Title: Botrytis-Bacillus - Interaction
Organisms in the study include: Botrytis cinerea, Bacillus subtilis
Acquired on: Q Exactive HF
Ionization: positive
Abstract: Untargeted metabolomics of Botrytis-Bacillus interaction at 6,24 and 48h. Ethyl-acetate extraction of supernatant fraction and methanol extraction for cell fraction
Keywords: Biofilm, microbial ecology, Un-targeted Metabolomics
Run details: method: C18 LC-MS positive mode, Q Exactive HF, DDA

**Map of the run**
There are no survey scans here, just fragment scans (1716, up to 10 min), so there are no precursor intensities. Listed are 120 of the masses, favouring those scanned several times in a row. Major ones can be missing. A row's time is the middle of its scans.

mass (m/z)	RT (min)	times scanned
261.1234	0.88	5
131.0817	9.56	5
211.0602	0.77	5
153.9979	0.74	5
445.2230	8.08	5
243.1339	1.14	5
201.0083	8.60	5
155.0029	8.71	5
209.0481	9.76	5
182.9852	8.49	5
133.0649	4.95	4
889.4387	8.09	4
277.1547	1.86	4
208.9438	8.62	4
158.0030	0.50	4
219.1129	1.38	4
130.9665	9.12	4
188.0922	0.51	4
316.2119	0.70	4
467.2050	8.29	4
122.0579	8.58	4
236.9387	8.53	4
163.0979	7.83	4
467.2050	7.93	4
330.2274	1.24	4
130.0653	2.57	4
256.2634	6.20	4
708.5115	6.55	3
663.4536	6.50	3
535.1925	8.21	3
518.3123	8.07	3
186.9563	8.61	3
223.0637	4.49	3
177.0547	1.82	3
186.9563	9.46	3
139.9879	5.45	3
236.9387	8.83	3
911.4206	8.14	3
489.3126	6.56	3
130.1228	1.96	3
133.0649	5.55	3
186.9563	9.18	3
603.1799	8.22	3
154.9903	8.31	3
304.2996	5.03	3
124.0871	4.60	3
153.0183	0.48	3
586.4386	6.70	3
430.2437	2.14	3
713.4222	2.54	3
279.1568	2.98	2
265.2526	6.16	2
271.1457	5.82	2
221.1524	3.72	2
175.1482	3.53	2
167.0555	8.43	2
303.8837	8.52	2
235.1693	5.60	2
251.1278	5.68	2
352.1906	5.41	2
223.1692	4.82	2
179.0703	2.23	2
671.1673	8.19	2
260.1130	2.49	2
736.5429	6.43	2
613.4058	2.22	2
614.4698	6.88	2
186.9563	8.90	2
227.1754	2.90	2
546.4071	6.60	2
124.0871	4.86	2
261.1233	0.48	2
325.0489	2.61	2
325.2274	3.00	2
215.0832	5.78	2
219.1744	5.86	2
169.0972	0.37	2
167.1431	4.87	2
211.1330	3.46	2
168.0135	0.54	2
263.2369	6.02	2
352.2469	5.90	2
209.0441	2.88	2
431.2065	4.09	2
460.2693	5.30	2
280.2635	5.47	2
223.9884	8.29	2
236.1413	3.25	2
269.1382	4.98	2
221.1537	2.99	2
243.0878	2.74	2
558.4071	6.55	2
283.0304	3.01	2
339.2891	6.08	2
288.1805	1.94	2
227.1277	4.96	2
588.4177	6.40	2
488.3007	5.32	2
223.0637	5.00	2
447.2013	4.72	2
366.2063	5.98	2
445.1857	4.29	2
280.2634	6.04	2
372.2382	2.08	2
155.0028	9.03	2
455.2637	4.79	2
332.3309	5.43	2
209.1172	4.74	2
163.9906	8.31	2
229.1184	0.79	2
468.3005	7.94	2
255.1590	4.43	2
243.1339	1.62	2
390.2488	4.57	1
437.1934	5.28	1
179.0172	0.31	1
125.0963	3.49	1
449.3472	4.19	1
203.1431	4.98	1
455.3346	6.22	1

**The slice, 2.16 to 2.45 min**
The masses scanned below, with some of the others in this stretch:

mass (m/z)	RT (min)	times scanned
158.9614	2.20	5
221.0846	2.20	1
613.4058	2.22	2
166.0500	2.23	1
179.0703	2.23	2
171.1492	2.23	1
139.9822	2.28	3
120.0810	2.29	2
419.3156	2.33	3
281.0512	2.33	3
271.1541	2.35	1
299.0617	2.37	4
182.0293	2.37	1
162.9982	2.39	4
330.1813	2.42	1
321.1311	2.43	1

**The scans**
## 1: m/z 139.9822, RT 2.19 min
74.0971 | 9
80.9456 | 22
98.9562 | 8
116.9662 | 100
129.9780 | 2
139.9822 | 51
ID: Reads as inorganic or metal-containing ion.

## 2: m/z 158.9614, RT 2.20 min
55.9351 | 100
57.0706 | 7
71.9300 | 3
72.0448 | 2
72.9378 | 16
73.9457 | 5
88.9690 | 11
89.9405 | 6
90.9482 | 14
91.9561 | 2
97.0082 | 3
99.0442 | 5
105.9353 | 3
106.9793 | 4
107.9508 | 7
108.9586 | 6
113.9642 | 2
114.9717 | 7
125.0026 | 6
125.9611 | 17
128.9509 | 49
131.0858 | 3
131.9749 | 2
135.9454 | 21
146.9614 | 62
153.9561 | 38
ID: Reads as salt cluster ion.

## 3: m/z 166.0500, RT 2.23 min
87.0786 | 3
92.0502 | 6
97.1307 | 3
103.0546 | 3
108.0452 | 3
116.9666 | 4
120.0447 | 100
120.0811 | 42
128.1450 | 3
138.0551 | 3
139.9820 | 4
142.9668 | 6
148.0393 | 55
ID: Peaks explained: 148.0393 C8H6NO2+, 120.0447 C7H6NO+, 92.0502 C6H6N+. C8H8NO3+; most likely C8H7NO3 as [M+H]+. No structure assigned.
Chance of each structure for C8H7NO3 [M+H]+: Formylanthranilic acid, O=CNc1ccccc1C(=O)O, p=0.48 | Isatinic acid, Nc1ccccc1C(=O)C(=O)O, p=0.11 | 2-Hydroxy-4H-benzo[1,4]oxazin-3-one, O=C1Nc2ccccc2OC1O, p=0.09 | something else, p=0.32

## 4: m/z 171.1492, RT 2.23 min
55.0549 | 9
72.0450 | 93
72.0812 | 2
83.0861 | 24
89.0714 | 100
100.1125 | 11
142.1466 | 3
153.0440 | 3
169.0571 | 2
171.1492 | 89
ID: Assigned product ions: 100.1125 C6H14N+, 89.0714 C3H9N2O+, 83.0861 C6H11+, 72.0450 C3H6NO+, 55.0549 C4H7+. C9H19N2O+; most likely C9H18N2O as [M+H]+. No structure assigned.
Chance of each structure for C9H18N2O [M+H]+: 3-Cyclohexyl-1,1-dimethylurea, CN(C)C(=O)NC1CCCCC1, p=0.28 | something else, p=0.72

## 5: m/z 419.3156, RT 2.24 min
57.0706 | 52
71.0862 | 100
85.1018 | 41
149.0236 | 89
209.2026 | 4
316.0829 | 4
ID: C26H43O4+; most likely C26H42O4 as [M+H]+. No structure assigned. Class: Benzene and substituted derivatives.

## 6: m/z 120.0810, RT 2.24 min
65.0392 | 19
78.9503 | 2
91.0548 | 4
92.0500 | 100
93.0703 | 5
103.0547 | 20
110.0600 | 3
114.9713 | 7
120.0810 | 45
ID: Composition C8H10N+; not identified further.

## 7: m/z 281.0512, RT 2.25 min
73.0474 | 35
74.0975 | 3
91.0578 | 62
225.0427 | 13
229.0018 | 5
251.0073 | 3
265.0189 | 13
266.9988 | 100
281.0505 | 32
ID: Reads as siloxane background ion.

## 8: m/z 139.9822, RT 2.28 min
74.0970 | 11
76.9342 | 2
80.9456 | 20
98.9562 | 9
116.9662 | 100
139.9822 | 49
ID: Reads as inorganic or metal-containing ion.

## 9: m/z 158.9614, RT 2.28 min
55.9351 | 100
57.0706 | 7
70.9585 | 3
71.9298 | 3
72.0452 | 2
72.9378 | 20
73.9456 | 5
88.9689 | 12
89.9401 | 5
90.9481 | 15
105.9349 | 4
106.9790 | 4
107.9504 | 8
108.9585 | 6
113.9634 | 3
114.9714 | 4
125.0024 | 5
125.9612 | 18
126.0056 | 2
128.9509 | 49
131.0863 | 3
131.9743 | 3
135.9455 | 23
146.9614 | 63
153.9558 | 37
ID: Reads as salt cluster ion.

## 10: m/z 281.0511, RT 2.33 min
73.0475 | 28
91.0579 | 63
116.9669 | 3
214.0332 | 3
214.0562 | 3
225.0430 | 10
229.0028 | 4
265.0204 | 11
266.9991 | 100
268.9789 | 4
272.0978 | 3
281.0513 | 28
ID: Reads as siloxane background ion.

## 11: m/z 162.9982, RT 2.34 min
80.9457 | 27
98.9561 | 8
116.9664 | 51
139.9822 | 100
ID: Reads as inorganic or metal-containing ion.

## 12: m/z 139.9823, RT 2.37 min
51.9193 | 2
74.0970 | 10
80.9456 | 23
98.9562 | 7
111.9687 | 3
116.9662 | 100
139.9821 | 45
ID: Reads as inorganic or metal-containing ion.

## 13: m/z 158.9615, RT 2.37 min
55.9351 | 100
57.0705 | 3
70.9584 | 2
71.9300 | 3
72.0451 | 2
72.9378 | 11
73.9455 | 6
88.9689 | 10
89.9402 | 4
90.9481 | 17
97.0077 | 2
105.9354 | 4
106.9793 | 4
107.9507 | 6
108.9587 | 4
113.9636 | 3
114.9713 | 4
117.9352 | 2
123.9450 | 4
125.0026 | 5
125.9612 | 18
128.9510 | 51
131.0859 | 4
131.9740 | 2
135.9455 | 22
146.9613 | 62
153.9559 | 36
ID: Reads as salt cluster ion.

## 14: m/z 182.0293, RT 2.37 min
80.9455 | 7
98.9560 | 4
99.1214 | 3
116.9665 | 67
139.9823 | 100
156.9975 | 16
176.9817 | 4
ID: Reads as inorganic or metal-containing ion.

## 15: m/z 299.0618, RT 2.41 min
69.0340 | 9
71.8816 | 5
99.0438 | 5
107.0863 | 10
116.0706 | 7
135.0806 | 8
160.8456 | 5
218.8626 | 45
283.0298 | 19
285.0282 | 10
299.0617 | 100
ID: Low-mass fragments fit 69.0340 C4H5O+.

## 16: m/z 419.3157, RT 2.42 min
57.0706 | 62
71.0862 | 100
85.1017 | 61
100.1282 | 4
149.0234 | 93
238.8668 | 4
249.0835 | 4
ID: Assigned product ions: 149.0234 C8H5O3+, 85.1017 C6H13+, 71.0862 C5H11+, 57.0706 C4H9+. C26H43O4+; most likely C26H42O4 as [M+H]+. No structure assigned. Class: Benzene and substituted derivatives.

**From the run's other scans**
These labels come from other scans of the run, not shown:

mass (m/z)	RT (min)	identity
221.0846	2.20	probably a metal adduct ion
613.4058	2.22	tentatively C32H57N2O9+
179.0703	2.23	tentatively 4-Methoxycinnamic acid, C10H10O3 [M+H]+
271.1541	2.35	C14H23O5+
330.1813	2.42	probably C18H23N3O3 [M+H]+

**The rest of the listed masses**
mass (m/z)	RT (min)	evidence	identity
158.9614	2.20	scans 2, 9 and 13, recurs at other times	probably a salt cluster ion (perhaps background, or a peak's tail)
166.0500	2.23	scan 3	probably C8H7NO3 [M+H]+
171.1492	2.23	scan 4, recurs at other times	probably C9H18N2O [M+H]+ (perhaps background, or a peak's tail)
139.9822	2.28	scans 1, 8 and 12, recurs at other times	probably an inorganic or metal-containing ion (perhaps background, or a peak's tail)
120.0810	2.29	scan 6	C8H10N+
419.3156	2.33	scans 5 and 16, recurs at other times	probably C26H42O4 [M+H]+ (perhaps background, or a peak's tail)
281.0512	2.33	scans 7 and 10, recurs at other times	probably a siloxane background ion (perhaps background, or a peak's tail)
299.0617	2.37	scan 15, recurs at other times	unknown (perhaps background, or a peak's tail)
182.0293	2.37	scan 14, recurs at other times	probably an inorganic or metal-containing ion (perhaps background, or a peak's tail)
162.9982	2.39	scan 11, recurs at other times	probably an inorganic or metal-containing ion (perhaps background, or a peak's tail)
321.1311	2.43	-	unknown